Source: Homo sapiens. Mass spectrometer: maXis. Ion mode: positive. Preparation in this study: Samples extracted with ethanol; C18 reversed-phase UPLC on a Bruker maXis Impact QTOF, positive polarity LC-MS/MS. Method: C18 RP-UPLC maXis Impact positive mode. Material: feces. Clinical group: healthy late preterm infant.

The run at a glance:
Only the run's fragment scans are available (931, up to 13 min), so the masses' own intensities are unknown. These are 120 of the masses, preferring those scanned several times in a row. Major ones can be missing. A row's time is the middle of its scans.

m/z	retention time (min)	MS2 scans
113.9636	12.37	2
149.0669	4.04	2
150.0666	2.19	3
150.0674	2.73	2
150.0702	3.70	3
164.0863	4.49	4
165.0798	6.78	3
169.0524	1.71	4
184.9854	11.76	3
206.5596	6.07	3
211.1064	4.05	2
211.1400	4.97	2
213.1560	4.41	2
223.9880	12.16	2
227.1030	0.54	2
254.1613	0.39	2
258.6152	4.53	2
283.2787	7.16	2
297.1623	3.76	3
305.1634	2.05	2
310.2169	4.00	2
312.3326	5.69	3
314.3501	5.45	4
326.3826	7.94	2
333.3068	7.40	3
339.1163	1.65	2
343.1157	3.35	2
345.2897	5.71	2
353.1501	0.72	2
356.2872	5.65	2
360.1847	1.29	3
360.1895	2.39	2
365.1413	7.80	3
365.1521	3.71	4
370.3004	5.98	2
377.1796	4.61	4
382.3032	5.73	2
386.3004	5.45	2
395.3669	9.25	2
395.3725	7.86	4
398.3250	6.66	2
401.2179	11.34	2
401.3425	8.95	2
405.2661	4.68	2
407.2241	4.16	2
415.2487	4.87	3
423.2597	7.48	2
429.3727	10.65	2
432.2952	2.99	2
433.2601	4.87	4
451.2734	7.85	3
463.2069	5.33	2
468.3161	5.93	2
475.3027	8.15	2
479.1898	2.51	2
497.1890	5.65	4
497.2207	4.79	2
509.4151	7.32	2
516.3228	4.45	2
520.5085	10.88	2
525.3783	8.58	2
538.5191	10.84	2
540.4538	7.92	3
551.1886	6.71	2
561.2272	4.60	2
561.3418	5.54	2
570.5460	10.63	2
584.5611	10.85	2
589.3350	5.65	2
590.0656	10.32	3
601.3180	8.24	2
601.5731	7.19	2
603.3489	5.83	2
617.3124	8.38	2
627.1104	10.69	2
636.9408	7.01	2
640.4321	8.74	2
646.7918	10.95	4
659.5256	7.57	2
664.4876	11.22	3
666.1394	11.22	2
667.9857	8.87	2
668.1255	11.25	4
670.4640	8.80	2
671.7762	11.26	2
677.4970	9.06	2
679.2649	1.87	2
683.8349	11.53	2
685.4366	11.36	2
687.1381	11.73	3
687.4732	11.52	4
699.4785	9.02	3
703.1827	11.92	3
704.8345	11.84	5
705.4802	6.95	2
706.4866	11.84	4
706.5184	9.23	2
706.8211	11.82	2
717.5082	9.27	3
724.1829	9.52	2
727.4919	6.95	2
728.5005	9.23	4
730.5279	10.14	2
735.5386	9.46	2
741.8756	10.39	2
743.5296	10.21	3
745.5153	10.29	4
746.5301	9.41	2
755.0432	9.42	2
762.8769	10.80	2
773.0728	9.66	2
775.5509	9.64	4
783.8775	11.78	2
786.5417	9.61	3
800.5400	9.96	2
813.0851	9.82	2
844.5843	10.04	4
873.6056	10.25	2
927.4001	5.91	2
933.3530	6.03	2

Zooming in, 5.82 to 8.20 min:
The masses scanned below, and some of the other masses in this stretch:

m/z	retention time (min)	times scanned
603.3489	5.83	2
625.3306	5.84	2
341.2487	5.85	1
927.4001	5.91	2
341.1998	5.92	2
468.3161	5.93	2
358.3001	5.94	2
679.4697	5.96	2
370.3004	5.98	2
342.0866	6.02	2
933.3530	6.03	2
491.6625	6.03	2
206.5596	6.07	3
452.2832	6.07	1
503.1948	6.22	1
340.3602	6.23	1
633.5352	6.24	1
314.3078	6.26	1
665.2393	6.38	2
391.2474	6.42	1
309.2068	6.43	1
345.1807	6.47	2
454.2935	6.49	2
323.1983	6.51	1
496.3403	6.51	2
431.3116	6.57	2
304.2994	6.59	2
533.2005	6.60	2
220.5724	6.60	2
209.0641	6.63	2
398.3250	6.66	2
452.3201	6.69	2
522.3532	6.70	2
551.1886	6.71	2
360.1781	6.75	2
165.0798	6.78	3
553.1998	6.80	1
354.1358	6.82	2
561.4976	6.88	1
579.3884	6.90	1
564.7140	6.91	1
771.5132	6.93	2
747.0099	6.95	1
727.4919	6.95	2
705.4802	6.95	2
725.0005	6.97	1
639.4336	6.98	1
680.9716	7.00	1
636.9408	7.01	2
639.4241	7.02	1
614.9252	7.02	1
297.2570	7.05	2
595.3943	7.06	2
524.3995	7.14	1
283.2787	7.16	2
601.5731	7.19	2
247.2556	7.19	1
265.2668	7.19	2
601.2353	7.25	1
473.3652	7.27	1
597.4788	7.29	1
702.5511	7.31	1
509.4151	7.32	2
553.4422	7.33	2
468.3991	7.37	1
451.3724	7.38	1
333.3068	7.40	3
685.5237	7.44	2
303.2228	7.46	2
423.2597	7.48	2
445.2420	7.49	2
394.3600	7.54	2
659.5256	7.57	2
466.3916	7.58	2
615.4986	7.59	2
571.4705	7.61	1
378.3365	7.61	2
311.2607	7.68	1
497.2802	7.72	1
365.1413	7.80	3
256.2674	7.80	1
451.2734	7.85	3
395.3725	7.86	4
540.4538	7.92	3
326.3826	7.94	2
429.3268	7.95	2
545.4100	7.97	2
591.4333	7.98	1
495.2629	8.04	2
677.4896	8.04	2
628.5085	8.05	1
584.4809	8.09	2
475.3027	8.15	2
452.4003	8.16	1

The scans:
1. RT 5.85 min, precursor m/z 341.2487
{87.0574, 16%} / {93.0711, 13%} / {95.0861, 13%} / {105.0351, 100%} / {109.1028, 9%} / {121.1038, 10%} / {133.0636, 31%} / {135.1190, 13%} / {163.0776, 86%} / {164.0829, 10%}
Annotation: Best ion formula, uncertain: C23H33O2+.
Fragment ions: 133.0636 = C9H9O+; 109.1028 = C8H13+; 105.0351 = C7H5O+; 95.0861 = C7H11+; 93.0711 = C7H9+

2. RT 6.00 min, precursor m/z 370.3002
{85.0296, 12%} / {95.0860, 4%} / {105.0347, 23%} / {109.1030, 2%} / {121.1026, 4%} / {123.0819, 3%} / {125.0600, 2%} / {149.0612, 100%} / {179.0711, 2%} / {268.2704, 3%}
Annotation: A weak lead: CAR 14:1, C21H40NO4, [M]+. This scan alone may not settle the call.
Fragment ions: 149.0612 = C9H9O2+; 105.0347 = C7H5O+; 85.0296 = C4H5O2+

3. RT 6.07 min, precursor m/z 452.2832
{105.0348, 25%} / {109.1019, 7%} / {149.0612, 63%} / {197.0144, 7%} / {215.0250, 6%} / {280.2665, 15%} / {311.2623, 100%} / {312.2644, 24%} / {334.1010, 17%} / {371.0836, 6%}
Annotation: Best ion formula, uncertain: C21H43NO7P+. This scan alone may not settle the call.

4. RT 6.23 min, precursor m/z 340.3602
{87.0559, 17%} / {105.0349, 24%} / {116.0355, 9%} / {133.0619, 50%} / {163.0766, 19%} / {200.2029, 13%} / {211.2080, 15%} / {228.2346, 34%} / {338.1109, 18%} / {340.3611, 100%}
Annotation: Fragments with one fitting formula: 87.0559 C3H7N2O+. No formula scored well. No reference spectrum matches.

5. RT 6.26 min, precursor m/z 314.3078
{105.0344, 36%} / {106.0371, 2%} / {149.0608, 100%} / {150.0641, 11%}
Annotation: Candidate ion formulas, none certain: C19H40NO2+ 0.82. If right, neutral C19H39NO2, [M+H]+. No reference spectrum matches.

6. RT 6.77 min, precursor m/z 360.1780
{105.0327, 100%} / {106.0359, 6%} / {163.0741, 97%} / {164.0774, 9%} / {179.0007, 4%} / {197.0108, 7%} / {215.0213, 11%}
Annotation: [M+NH4]+ of C20H22O5; best candidate, uncertain: Di(propylene glycol) dibenzoate, CC(COCC(C)OC(=O)c1ccccc1)OC(=O)c1ccccc1. Likely class: Benzene and substituted derivatives.
Structure candidates for C20H22O5 [M+NH4]+, most likely first: Di(propylene glycol) dibenzoate, CC(COCC(C)OC(=O)c1ccccc1)OC(=O)c1ccccc1 (62%); 2-(2-benzoyloxypropoxy)propyl benzoate, CC(COC(=O)c1ccccc1)OCC(C)OC(=O)c1ccccc1 (14%); 2-(1-benzoyloxypropan-2-yloxy)propyl benzoate, CC(COC(=O)c1ccccc1)OC(C)COC(=O)c1ccccc1 (6%); 3-(3-benzoyloxypropoxy)propyl benzoate, O=C(OCCCOCCCOC(=O)c1ccccc1)c1ccccc1 (4%); none of these (14%)
Fragment ions: 163.0741 = C10H11O2+; 105.0327 = C7H5O+

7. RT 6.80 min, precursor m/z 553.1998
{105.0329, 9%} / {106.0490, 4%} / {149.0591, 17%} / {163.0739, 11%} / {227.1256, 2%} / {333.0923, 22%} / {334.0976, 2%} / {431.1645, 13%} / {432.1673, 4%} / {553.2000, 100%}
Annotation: Best ion formula, uncertain: C28H34NaO10+. This scan alone may not settle the call.
Structure candidates for C28H34O10 [M+Na]+, most likely first: bis[2-(2-benzoyloxyethoxy)ethyl] hexanedioate, O=C(CCCCC(=O)OCCOCCOC(=O)c1ccccc1)OCCOCCOC(=O)c1ccccc1 (26%); none of these (74%)
Fragment ions: 553.2000 = C28H34NaO10+ (precursor); 431.1645 = C21H28NaO8+; 333.0923 = C15H18NaO7+; 105.0329 = C7H5O+

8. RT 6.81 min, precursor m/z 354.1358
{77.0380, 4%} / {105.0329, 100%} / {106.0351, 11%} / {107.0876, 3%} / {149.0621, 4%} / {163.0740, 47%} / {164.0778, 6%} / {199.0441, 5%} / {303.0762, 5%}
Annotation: Best ion formula, uncertain: C18H21NNaO5+. This ion alone may not settle the call.
Fragment ions: 105.0329 = C7H5O+

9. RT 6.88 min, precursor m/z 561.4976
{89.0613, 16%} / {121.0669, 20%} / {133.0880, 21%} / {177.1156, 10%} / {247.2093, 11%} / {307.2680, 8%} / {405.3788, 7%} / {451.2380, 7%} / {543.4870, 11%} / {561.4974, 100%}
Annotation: Neutral losses: H2O to 543.4870. Fragments with one fitting formula: 89.0613 C4H9O2+. Possible markers: 89.0613 (polyethylene glycol unit). No formula scored well. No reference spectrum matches.

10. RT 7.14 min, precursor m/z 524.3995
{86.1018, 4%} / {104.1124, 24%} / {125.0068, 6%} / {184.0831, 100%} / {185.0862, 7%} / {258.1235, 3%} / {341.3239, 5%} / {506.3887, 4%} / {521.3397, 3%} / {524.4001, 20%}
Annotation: Candidate ion formulas, none certain: C30H54NO6+ 0.34; C27H58NO6S+ 0.13. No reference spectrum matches.

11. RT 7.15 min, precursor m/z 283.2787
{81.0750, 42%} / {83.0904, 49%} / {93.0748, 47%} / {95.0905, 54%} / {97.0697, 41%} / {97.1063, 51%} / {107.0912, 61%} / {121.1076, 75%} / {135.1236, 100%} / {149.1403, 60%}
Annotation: No formula scored well. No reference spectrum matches.

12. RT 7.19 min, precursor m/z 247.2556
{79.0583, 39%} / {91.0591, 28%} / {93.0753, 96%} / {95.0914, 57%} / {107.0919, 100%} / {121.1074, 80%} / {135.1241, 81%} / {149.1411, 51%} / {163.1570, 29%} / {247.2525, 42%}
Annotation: No formula scored well. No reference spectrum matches.

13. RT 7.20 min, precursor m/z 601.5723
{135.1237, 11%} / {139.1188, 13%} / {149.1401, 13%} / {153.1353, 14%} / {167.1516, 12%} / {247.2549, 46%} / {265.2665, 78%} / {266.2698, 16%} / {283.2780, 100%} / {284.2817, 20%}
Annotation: Fragments with one fitting formula: 149.1401 C5H17N4O+. No formula scored well. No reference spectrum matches.

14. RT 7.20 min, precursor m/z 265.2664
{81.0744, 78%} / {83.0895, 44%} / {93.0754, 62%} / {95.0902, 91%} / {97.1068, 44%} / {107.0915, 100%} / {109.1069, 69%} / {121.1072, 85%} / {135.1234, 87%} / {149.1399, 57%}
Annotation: Best ion formula, uncertain: C17H33N2+. Much of the strong signal is not assigned to this ion.

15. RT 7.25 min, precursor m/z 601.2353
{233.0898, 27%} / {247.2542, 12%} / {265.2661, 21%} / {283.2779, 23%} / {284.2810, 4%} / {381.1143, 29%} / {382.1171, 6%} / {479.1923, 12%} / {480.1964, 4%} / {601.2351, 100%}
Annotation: No formula scored well. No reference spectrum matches.

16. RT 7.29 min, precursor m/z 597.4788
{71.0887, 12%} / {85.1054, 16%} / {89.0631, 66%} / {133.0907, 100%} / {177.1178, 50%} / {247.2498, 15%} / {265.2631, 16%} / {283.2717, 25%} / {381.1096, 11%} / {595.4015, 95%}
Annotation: No formula scored well. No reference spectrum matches.

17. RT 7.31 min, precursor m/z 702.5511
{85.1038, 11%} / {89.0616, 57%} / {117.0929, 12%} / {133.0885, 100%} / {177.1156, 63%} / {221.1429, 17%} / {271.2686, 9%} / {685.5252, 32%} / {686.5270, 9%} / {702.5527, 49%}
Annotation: Neutral losses: NH3 to 685.5252. No formula scored well. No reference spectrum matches.

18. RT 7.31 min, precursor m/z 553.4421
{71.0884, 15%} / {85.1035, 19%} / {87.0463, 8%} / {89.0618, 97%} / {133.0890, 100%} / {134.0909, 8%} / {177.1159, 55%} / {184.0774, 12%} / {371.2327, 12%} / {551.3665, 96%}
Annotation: Ion formula C28H61N2O8+; adduct and structure open. This ion alone may not settle the call. Much of the strong signal is not assigned to this ion.

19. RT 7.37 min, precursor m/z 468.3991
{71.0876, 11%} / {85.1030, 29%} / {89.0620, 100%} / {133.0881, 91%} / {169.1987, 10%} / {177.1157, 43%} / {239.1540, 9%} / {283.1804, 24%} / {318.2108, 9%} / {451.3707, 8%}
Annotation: Fragments with one fitting formula: 85.1030 C6H13+. No formula scored well. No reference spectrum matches.

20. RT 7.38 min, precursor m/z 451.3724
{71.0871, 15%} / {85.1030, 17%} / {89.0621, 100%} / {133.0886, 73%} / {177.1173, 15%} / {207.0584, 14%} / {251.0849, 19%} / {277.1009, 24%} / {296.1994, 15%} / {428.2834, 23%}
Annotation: Fragments with one fitting formula: 85.1030 C6H13+, 71.0871 C5H11+. No formula scored well. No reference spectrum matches.

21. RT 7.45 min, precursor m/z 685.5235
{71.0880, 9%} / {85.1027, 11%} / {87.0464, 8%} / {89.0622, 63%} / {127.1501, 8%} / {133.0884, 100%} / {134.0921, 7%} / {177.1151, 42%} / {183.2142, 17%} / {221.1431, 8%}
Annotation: Fragments with one fitting formula: 85.1027 C6H13+. No formula scored well. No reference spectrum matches.

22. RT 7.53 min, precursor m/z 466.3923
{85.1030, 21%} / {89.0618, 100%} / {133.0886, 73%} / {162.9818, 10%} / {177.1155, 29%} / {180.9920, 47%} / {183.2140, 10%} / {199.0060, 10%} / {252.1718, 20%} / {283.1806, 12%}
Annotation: Fragments with one fitting formula: 85.1030 C6H13+. No formula scored well. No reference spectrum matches.

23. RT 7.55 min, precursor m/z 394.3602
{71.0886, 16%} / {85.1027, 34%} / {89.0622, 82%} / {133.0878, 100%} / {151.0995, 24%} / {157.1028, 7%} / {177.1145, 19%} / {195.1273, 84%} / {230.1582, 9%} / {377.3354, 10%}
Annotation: Neutral losses: NH3 to 377.3354. Fragments with one fitting formula: 85.1027 C6H13+. No formula scored well. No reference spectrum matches.

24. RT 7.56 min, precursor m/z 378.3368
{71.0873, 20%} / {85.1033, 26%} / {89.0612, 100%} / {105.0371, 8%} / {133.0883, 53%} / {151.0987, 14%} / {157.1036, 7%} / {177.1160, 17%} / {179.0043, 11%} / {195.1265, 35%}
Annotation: Fragments with one fitting formula: 89.0612 C4H9O2+, 71.0873 C5H11+. Possible markers: 89.0612 (polyethylene glycol unit). No formula scored well. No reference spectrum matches.

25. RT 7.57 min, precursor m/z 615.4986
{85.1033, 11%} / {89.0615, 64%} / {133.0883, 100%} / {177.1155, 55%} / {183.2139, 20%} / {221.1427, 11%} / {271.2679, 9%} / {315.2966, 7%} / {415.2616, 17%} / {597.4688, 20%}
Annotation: Fragments with one fitting formula: 89.0615 C4H9O2+. Possible markers: 89.0615 (polyethylene glycol unit). No formula scored well. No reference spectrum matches.

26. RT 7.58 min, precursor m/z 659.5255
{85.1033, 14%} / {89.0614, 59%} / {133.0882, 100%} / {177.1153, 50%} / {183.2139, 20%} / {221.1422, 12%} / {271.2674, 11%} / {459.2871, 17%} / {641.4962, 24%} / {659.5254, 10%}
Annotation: Fragments with one fitting formula: 89.0614 C4H9O2+. Possible markers: 89.0614 (polyethylene glycol unit). No formula scored well. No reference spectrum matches.

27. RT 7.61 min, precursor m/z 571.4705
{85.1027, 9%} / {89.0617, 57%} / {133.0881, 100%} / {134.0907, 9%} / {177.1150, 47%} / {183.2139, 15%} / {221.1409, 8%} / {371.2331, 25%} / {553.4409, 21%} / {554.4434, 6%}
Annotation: Fragments with one fitting formula: 85.1027 C6H13+. No formula scored well. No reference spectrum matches.

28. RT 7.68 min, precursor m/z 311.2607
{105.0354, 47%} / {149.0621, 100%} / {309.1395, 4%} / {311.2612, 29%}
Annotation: Best ion formula, uncertain: C19H35O3+. This ion alone may not settle the call. Much of the strong signal is not assigned to this ion.

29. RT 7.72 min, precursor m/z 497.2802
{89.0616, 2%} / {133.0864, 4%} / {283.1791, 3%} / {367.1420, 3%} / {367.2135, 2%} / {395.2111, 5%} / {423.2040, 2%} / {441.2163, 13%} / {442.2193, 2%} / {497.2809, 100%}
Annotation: Neutral losses: C4H8 to 441.2163. No formula scored well. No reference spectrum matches.

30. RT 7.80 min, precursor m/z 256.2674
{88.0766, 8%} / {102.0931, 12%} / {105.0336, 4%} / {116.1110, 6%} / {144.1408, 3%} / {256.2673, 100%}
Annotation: Fragments with one fitting formula: 102.0931 C5H12NO+, 88.0766 C4H10NO+. No formula scored well. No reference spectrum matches.

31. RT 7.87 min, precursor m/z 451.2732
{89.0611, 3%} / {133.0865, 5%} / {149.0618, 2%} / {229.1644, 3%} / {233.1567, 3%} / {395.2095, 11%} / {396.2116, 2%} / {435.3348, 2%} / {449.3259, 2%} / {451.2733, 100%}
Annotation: Neutral losses: C4H8 to 395.2095. Fragments with one fitting formula: 89.0611 C4H9O2+. Possible markers: 89.0611 (polyethylene glycol unit). No formula scored well. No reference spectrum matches.

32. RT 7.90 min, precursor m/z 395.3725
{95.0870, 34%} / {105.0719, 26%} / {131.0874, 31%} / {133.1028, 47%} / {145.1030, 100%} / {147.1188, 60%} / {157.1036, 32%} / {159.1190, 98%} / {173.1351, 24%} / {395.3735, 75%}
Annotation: Fragments with one fitting formula: 95.0870 C7H11+. No formula scored well. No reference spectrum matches.

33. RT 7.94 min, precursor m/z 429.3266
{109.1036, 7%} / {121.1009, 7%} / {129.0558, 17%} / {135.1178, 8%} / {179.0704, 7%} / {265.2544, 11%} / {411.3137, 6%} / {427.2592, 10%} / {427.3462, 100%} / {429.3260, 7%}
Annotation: Fragments with one fitting formula: 135.1178 C10H15+. No formula scored well. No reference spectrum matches.

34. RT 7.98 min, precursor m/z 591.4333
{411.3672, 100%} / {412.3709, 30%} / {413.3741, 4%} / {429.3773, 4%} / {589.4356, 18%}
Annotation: Best ion formula, uncertain: C35H59O7+. This scan alone may not settle the call.

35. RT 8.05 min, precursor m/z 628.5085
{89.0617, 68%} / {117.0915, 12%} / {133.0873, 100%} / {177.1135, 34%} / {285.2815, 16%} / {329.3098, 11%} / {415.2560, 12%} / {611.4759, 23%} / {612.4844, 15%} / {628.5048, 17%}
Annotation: Neutral losses: NH3 to 611.4759. No formula scored well. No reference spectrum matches.

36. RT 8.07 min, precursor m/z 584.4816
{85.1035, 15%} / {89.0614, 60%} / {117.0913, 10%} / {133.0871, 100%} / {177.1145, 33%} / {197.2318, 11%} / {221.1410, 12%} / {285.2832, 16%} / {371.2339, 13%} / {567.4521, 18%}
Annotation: Neutral losses: NH3 to 567.4521. Fragments with one fitting formula: 89.0614 C4H9O2+. Possible markers: 89.0614 (polyethylene glycol unit). No formula scored well. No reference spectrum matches.

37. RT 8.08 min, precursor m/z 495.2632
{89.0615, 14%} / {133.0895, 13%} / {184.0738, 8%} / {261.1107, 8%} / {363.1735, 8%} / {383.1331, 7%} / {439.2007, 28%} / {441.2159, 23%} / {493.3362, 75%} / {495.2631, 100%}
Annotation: Best ion formula, uncertain: C30H40O4P+. This scan alone may not settle the call.

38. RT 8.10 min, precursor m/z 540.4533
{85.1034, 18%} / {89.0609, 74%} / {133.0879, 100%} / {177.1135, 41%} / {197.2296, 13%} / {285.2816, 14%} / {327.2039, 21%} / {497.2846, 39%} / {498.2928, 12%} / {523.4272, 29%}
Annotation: Ion formula C28H62NO8+; adduct and structure open. Likely class: Organooxygen compounds. This scan alone may not settle the call.
Fragment ions: 327.2039 = C14H31O8+; 285.2816 = C18H37O2+

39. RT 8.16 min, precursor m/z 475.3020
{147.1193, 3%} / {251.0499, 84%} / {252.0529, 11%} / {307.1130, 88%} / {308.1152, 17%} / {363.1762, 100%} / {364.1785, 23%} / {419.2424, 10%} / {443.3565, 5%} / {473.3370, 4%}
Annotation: Ion formula C28H44O4P+; adduct and structure open. This scan alone may not settle the call. Much of the strong signal is not assigned to this ion.

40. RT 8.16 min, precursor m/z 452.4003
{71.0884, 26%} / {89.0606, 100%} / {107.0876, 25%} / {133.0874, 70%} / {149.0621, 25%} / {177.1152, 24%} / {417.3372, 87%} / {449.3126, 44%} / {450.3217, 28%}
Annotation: Best ion formula, uncertain: C24H54NO6+. This scan alone may not settle the call. Much of the strong signal is not assigned to this ion.

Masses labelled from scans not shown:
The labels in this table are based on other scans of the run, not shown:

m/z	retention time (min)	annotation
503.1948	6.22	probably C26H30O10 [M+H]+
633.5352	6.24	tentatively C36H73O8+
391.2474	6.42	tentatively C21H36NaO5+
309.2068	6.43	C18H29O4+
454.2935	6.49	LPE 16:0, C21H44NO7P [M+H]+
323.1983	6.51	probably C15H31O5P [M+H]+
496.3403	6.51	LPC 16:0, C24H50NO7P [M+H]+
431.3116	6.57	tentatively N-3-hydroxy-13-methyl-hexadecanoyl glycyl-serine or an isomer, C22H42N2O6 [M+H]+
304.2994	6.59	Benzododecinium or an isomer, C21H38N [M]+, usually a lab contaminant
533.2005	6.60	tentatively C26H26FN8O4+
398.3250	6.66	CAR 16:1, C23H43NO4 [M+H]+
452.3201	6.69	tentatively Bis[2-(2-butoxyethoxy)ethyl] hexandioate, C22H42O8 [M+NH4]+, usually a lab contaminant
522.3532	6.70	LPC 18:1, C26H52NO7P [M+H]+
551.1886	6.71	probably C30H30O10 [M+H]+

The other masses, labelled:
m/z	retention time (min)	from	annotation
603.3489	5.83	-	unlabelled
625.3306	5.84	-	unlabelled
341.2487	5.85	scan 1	tentatively C23H33O2+
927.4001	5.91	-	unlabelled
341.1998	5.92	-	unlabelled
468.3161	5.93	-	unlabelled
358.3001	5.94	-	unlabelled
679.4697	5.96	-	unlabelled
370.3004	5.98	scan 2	tentatively CAR 14:1, C21H40NO4 [M]+
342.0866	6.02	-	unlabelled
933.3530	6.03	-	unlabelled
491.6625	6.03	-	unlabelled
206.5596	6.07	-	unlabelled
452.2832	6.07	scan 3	tentatively C21H43NO7P+
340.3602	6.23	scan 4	unlabelled
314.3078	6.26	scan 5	unlabelled
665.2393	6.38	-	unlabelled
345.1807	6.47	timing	probably [M+Na]+ of the molecule that gives 323.1983 (C15H31O5P)
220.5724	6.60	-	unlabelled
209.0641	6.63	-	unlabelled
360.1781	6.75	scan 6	tentatively Di(propylene glycol) dibenzoate, C20H22O5 [M+NH4]+, usually a lab contaminant
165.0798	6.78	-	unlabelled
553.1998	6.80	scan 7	tentatively C28H34NaO10+
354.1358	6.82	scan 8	tentatively C18H21NNaO5+
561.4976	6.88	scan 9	unlabelled
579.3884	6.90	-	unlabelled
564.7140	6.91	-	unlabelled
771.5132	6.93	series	likely a PEG-type polymer or detergent, one of a series with steps of C2H4O
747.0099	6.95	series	likely a PEG-type polymer or detergent, one of a series with steps of C2H4O
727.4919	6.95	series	likely a PEG-type polymer or detergent, one of a series with steps of C2H4O
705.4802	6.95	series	likely a PEG-type polymer or detergent, one of a series with steps of C2H4O
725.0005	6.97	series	likely a PEG-type polymer or detergent, one of a series with steps of C2H4O
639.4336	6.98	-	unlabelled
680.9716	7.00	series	likely a PEG-type polymer or detergent, one of a series with steps of C2H4O
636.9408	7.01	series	likely a PEG-type polymer or detergent, one of a series with steps of C2H4O
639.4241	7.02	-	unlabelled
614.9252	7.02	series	likely a PEG-type polymer or detergent, one of a series with steps of C2H4O
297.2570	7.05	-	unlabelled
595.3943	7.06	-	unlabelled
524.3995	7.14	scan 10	unlabelled
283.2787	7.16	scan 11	unlabelled
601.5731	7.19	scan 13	unlabelled
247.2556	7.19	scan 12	unlabelled
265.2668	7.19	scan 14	tentatively C17H33N2+ (the spectrum may be mixed)
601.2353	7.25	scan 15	unlabelled
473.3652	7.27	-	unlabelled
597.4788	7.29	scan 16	unlabelled
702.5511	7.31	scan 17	unlabelled
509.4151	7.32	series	likely a PEG-type polymer or detergent, one of a series with steps of C2H4O
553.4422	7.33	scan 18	probably C28H61N2O8+ (the spectrum may be mixed)
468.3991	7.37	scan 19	unlabelled
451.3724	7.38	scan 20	unlabelled
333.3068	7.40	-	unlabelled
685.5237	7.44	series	likely a PEG-type polymer or detergent, one of a series with steps of C2H4O
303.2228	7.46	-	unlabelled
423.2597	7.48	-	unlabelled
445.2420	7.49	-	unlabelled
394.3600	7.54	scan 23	unlabelled
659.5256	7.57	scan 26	unlabelled
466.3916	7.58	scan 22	unlabelled
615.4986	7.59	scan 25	unlabelled
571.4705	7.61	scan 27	unlabelled
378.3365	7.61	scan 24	unlabelled
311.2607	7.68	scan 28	tentatively C19H35O3+ (the spectrum may be mixed)
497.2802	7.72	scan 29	unlabelled
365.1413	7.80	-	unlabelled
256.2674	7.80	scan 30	unlabelled
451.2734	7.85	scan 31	unlabelled
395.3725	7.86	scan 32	unlabelled
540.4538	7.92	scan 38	probably C28H62NO8+, in a PEG-type series, so probably a contaminant
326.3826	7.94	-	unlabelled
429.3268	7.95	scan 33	unlabelled
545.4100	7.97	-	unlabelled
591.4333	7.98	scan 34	tentatively C35H59O7+
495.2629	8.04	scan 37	tentatively C30H40O4P+
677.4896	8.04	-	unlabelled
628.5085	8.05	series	likely a PEG-type polymer or detergent, one of a series with steps of C2H4O
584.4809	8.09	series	likely a PEG-type polymer or detergent, one of a series with steps of C2H4O
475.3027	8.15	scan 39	probably C28H44O4P+ (the spectrum may be mixed)
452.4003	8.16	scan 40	tentatively C24H54NO6+ (the spectrum may be mixed), in a PEG-type series, so probably a contaminant

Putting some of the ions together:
- At 6.51 min, 2 masses probably come from one molecule, C15H31O5P: 323.1983 [M+H]+ and 345.1807 [M+Na]+.